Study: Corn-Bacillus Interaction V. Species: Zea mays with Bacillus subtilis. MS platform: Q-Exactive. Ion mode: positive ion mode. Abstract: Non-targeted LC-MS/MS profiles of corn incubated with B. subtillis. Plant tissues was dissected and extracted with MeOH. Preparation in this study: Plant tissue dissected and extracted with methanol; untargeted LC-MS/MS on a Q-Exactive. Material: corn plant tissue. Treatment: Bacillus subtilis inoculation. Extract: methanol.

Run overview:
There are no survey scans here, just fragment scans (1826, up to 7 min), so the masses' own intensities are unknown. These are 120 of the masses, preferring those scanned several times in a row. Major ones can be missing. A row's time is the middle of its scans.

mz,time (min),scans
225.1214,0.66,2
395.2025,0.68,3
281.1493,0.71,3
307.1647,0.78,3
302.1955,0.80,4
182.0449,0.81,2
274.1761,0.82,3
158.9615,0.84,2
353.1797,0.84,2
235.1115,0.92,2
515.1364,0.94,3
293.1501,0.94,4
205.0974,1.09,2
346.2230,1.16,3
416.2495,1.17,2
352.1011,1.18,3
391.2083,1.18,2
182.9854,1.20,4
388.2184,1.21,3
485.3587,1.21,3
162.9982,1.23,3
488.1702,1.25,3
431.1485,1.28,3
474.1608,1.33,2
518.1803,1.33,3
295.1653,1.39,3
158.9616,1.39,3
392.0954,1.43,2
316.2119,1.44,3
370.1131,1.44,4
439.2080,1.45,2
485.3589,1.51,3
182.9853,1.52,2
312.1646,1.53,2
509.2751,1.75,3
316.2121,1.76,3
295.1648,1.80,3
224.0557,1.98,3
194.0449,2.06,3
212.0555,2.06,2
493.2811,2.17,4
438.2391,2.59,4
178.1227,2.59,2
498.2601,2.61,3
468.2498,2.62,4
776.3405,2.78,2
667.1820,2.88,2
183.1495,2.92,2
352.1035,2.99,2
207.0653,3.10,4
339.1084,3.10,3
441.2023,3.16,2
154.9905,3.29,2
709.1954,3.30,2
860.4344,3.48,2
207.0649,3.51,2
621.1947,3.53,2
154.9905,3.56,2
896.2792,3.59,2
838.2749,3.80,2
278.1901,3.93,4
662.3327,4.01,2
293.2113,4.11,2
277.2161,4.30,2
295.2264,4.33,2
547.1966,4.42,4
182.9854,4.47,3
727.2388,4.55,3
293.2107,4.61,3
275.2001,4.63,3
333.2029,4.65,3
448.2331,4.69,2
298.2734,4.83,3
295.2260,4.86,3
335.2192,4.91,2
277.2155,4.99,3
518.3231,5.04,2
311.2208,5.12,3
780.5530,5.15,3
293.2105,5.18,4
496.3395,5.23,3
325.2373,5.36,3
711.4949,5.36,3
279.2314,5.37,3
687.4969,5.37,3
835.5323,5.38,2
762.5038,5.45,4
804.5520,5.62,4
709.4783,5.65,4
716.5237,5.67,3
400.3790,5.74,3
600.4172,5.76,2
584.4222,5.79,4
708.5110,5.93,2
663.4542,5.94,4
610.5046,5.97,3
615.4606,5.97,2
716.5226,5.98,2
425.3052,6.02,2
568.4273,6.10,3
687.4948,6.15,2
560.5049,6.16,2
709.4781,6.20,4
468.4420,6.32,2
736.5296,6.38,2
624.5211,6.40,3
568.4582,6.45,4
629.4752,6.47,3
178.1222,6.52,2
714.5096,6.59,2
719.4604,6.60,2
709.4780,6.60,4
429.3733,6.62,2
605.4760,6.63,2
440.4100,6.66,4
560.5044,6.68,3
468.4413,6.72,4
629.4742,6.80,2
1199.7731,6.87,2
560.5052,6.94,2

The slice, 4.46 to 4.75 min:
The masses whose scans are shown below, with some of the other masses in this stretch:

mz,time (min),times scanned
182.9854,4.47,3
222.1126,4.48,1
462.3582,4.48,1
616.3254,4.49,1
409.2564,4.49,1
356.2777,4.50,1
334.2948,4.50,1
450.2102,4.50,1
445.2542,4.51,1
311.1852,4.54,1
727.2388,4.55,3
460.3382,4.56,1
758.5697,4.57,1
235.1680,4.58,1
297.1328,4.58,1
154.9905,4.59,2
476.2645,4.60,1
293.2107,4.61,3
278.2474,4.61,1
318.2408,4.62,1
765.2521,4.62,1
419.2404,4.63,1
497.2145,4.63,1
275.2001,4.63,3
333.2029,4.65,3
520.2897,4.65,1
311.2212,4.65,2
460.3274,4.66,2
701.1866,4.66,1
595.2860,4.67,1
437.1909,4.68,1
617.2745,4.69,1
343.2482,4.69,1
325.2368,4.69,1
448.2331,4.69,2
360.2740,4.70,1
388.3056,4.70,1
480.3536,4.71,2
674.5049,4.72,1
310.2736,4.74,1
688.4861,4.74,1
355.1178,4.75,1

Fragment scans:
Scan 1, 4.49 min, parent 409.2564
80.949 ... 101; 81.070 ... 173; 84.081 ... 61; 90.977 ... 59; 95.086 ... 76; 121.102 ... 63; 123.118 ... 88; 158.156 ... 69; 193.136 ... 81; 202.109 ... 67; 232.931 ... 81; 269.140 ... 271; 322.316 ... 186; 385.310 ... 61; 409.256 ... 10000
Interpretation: Low-mass fragments fit 123.118 C9H15+, 121.102 C9H13+, 95.086 C7H11+, 84.081 C5H10N+, 81.070 C6H9+. Possible markers: 84.081 (lysine or pipecolate immonium). No formula scored well. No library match.

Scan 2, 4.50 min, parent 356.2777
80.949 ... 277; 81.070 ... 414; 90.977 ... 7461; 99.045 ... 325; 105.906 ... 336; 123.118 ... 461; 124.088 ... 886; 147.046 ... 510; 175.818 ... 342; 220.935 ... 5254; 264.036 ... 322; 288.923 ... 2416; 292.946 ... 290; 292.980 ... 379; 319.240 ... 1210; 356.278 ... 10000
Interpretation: Best ion formula, uncertain: C20H38NO4+. A better scan would help confirm this. Much of the strong signal is not assigned to this ion.

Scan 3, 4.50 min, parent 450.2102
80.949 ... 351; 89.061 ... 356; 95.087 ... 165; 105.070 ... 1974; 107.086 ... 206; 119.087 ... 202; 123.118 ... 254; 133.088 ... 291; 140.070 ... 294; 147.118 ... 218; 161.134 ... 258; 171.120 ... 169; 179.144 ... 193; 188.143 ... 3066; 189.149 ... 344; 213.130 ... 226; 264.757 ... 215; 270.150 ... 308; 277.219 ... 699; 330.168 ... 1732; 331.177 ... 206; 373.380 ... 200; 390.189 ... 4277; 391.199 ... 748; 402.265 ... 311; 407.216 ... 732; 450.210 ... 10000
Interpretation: Losses from the precursor: C2H4O2 to 390.189. Low-mass fragments fit 105.070 C8H9+, 89.061 C4H9O2+. No formula scored well. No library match.

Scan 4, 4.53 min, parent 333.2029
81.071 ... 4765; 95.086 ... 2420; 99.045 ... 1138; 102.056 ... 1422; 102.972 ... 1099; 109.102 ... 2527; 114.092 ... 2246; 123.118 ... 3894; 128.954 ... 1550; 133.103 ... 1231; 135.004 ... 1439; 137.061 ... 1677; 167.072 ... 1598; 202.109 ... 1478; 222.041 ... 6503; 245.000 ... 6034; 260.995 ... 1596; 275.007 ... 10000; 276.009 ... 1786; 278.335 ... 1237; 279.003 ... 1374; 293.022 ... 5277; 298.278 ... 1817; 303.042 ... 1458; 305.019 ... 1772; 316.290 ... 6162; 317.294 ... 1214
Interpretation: Low-mass fragments fit 123.118 C9H15+, 114.092 C6H12NO+, 109.102 C8H13+, 99.045 C5H7O2+, 95.086 C7H11+, 81.071 C6H9+. No formula scored well. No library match.

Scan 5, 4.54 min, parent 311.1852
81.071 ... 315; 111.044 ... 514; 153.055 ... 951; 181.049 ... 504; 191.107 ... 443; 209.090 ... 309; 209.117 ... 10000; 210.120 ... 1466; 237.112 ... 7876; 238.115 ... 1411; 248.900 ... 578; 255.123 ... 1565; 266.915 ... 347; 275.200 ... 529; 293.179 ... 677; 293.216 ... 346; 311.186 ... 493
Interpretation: Ion C17H27O5+, likely [M+H]+ of C17H26O5; structure open. Confidence 0.87.
Assigned peaks:
  111.044 C6H7O2+
  153.055 C8H9O3+
  181.049 C9H9O4+
  191.107 C12H15O2+
  209.117 C12H17O3+
  237.112 C13H17O4+ loss of C4H10O
  255.123 C13H19O5+ loss of C4H8
  311.186 precursor

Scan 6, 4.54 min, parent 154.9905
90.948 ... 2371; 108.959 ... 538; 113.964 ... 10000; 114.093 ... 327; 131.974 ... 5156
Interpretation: Likely inorganic or metal-containing ion. Confidence 0.80.

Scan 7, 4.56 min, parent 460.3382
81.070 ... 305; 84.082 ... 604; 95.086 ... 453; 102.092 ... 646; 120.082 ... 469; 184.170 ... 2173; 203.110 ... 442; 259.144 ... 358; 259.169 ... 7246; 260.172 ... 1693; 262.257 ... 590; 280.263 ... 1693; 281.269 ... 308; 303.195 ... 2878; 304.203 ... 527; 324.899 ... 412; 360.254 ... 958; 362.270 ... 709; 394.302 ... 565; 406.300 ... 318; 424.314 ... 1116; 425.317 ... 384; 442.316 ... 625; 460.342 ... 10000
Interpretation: Low-mass fragments fit 95.086 C7H11+, 84.082 C5H10N+. No formula scored well. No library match.

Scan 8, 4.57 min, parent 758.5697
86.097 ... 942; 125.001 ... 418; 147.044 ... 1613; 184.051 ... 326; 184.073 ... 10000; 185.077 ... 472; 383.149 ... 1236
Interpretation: Lipid: PC 34:2 (C42H80NO8P, [M+H]+). Only the total of carbons and double bonds is known.
Assigned peaks:
  86.097 C5H12N+
  147.044 C9H7O2+
  184.073 C5H15NO4P+

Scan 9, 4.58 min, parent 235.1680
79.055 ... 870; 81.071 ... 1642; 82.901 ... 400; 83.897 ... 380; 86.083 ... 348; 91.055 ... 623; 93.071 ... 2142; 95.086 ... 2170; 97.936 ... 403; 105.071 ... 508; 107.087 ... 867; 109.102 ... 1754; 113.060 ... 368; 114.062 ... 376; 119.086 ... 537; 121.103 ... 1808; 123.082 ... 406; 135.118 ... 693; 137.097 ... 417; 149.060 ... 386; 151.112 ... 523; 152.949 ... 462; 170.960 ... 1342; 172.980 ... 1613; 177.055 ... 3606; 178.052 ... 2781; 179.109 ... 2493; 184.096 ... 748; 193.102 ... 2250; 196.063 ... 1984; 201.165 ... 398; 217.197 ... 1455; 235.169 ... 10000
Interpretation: Composition C15H23O2+; not identified further. A better scan would help confirm this.

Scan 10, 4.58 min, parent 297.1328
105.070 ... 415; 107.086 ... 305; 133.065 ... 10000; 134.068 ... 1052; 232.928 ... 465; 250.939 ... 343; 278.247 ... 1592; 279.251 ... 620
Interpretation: Best ion formula, uncertain: C15H21O6+. Confidence 0.87.
Assigned peaks:
  105.070 C8H9+
  133.065 C9H9O+

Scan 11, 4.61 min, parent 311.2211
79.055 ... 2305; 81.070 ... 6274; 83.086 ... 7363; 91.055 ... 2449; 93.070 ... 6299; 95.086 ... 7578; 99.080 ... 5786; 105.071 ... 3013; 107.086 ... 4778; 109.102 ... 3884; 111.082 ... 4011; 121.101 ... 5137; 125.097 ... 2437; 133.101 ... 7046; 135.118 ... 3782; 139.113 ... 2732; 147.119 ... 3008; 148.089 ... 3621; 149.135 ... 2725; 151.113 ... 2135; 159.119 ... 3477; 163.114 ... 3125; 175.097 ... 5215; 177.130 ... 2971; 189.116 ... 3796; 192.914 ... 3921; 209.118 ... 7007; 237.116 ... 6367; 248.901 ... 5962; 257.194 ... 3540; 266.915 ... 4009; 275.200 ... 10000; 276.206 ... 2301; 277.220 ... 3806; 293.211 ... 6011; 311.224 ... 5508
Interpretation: Composition C18H31O4+; not identified further. Confidence 1.00.
Assigned peaks:
  79.055 C6H7+
  81.070 C6H9+
  83.086 C6H11+
  91.055 C7H7+
  93.070 C7H9+
  95.086 C7H11+
  99.080 C6H11O+
  107.086 C8H11+
  121.101 C9H13+
  133.101 C10H13+
  148.089 C10H12O+•
  175.097 C8H15O4+
  209.118 C12H17O3+
  275.200 C18H27O2+ loss of 2 H2O
  293.211 C18H29O3+ loss of H2O
  311.224 precursor

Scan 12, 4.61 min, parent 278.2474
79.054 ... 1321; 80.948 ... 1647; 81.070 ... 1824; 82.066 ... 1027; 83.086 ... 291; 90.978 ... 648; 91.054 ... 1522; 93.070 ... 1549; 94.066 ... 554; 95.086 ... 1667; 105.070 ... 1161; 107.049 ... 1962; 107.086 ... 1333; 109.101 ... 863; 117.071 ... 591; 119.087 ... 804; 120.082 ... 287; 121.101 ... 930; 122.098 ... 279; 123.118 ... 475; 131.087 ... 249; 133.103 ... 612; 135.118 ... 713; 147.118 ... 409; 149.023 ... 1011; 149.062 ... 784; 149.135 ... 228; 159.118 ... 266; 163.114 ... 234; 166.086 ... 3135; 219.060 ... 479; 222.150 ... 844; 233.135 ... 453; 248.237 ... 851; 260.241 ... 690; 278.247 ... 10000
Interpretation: Composition C18H32NO+; not identified further. A better scan would help confirm this. Confidence 0.95.
Assigned peaks:
  79.054 C6H7+
  81.070 C6H9+
  82.066 C5H8N+
  83.086 C6H11+
  91.054 C7H7+
  93.070 C7H9+
  94.066 C6H8N+
  95.086 C7H11+
  105.070 C8H9+
  107.049 C7H7O+
  107.086 C8H11+
  109.101 C8H13+
  120.082 C8H10N+
  121.101 C9H13+
  248.237 C17H30N+ loss of CH2O
  278.247 precursor
Structure candidates for C18H31NO [M+H]+, most likely first:
  Lepadin B, CCCCC=CC=CC1CCCC2NC(C)C(O)CC12 (8%)
  not listed (92%)

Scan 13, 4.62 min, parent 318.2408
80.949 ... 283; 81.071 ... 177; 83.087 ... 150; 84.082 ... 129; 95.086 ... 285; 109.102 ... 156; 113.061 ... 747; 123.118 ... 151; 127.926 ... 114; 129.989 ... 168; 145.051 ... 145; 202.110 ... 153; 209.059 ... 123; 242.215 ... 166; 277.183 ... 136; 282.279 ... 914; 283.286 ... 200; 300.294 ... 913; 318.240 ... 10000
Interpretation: Low-mass fragments fit 109.102 C8H13+, 95.086 C7H11+, 84.082 C5H10N+, 81.071 C6H9+. No formula scored well. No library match.

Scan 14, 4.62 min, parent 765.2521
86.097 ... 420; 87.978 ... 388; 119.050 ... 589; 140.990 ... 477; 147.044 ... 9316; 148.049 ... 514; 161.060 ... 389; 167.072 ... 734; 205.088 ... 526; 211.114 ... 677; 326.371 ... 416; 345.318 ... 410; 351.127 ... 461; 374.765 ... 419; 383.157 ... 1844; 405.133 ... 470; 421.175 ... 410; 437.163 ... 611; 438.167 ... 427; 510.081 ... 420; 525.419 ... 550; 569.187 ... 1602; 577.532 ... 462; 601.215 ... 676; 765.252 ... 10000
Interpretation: Best ion formula, uncertain: C41H42NaO13+. Another ion of the same compound would help confirm this. Confidence 0.80.
Assigned peaks:
  119.050 C8H7O+
  147.044 C9H7O2+
  161.060 C10H9O2+
  351.127 C12H24NaO10+
  383.157 C15H27O11+
  765.252 precursor

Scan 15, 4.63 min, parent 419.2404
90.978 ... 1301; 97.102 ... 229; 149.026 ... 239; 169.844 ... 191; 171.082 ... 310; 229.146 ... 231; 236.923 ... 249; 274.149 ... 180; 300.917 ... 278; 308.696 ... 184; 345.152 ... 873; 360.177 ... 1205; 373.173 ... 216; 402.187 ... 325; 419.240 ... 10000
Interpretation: Best ion formula, uncertain: C22H36NaO6+. Another ion of the same compound would help confirm this.

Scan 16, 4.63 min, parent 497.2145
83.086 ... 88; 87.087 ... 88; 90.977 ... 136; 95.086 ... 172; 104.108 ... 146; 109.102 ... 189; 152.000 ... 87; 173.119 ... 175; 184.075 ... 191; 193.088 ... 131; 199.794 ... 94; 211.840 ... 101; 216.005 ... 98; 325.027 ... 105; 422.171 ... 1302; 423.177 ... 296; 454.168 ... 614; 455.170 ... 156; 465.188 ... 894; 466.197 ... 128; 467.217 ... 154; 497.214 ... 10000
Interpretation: Ion C26H34NaO8+, likely [M+Na]+ of C26H34O8; structure open. A better scan would help confirm this. Confidence 0.71.
Assigned peaks:
  83.086 C6H11+
  95.086 C7H11+
  109.102 C8H13+
  465.188 C25H30NaO7+ loss of CH4O
  497.214 precursor

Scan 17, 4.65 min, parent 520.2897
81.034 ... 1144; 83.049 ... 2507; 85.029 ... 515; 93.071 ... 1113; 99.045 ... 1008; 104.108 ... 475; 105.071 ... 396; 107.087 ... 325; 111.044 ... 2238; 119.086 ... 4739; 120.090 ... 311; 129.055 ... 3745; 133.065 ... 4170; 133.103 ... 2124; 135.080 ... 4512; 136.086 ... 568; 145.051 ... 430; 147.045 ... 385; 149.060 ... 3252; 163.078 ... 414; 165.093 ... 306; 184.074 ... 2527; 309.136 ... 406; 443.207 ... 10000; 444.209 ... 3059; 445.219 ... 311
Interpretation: Ion C28H42NO8+, likely [M+NH4]+ of C28H38O8; structure open. Confidence 0.77.
Assigned peaks:
  81.034 C5H5O+
  83.049 C5H7O+
  85.029 C4H5O2+
  93.071 C7H9+
  99.045 C5H7O2+
  111.044 C6H7O2+
  119.086 C9H11+
  129.055 C6H9O3+
  133.065 C9H9O+
  135.080 C9H11O+
  145.051 C6H9O4+
  149.060 C9H9O2+
  443.207 C25H31O7+

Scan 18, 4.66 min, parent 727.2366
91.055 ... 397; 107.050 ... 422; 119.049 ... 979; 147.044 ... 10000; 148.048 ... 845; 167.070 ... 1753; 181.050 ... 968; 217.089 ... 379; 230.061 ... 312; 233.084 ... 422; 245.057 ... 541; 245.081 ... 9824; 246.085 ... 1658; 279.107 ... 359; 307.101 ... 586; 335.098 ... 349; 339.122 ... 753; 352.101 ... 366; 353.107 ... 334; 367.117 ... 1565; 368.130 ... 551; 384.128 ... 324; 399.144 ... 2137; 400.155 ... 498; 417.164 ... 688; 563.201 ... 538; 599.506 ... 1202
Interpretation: Ion C40H39O13+, likely [M+H]+ of C40H38O13; structure open. Confidence 0.74.
Assigned peaks:
  107.050 C7H7O+
  119.049 C8H7O+
  147.044 C9H7O2+
  167.070 C9H11O3+
  181.050 C9H9O4+
  245.081 C14H13O4+
  307.101 C12H19O9+
  339.122 C20H19O5+
  367.117 C21H19O6+
  399.144 C22H23O7+
Structure candidates for C40H38O13 [M+H]+, most likely first:
  COc1cc(C2OC(c3cc(OC)c(O)c(OC)c3)C(COC(=O)C=Cc3ccc(O)cc3)C2COC(=O)C=Cc2ccc(O)cc2)cc(C=O)c1O (10%)
  not listed (90%)

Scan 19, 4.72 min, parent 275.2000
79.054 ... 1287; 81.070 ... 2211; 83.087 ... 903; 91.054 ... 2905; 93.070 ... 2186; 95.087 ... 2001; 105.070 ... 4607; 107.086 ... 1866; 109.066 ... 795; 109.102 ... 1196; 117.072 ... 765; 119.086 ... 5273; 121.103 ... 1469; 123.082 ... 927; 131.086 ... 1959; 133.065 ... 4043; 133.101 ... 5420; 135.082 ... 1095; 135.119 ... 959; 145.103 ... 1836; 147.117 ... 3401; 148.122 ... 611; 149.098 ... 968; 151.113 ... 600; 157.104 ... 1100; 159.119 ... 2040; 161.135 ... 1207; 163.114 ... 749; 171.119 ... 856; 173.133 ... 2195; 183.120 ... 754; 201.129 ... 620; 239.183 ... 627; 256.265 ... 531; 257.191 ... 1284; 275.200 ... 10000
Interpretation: Composition C18H27O2+; not identified further. Confidence 1.00. Likely class: Fatty Acyls.
Assigned peaks:
  79.054 C6H7+
  81.070 C6H9+
  83.087 C6H11+
  91.054 C7H7+
  93.070 C7H9+
  95.087 C7H11+
  105.070 C8H9+
  107.086 C8H11+
  119.086 C9H11+
  131.086 C10H11+
  133.065 C9H9O+
  133.101 C10H13+
  147.117 C11H15+
  173.133 C13H17+
  257.191 C18H25O+ loss of H2O
  275.200 precursor

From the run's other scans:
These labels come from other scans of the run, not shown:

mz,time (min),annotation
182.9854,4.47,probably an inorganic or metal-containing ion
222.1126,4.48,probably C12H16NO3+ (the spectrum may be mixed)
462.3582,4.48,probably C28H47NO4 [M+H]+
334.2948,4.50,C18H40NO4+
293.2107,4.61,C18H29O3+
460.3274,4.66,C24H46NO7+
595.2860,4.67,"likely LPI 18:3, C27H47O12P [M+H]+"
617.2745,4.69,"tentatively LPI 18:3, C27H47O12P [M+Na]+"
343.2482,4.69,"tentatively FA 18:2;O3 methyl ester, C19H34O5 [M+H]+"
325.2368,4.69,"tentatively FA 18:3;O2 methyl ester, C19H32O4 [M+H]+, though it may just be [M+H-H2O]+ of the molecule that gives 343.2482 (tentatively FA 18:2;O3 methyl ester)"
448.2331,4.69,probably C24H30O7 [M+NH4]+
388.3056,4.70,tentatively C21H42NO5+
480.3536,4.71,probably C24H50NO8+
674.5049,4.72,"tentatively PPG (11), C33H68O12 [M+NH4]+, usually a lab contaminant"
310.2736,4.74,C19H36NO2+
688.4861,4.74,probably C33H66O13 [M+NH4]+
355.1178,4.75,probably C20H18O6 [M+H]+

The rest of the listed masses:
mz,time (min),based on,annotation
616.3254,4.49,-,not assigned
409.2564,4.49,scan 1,not assigned
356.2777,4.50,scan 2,tentatively C20H38NO4+ (the spectrum may be mixed)
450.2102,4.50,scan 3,not assigned
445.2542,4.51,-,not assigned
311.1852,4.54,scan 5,probably C17H26O5 [M+H]+
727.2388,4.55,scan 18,probably C40H38O13 [M+H]+
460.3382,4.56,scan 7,not assigned
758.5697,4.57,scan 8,"PC 34:2, C42H80NO8P [M+H]+"
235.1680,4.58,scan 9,probably C15H23O2+
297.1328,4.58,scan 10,tentatively C15H21O6+
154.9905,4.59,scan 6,probably an inorganic or metal-containing ion
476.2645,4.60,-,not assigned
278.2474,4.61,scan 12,probably C18H32NO+
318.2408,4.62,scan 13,not assigned
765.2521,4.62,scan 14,tentatively C41H42NaO13+
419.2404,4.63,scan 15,tentatively C22H36NaO6+
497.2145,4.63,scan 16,probably C26H34O8 [M+Na]+
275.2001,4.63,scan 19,C18H27O2+
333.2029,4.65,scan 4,not assigned
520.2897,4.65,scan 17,probably C28H38O8 [M+NH4]+
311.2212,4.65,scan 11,C18H31O4+
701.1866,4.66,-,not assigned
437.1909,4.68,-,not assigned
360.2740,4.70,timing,probably [M+NH4]+ of the molecule that gives 343.2482 (tentatively FA 18:2;O3 methyl ester)

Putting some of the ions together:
- At 4.69 min, 2 masses probably come from one molecule, tentatively FA 18:2;O3 methyl ester (C19H34O5): 343.2482 [M+H]+ and 360.2740 [M+NH4]+.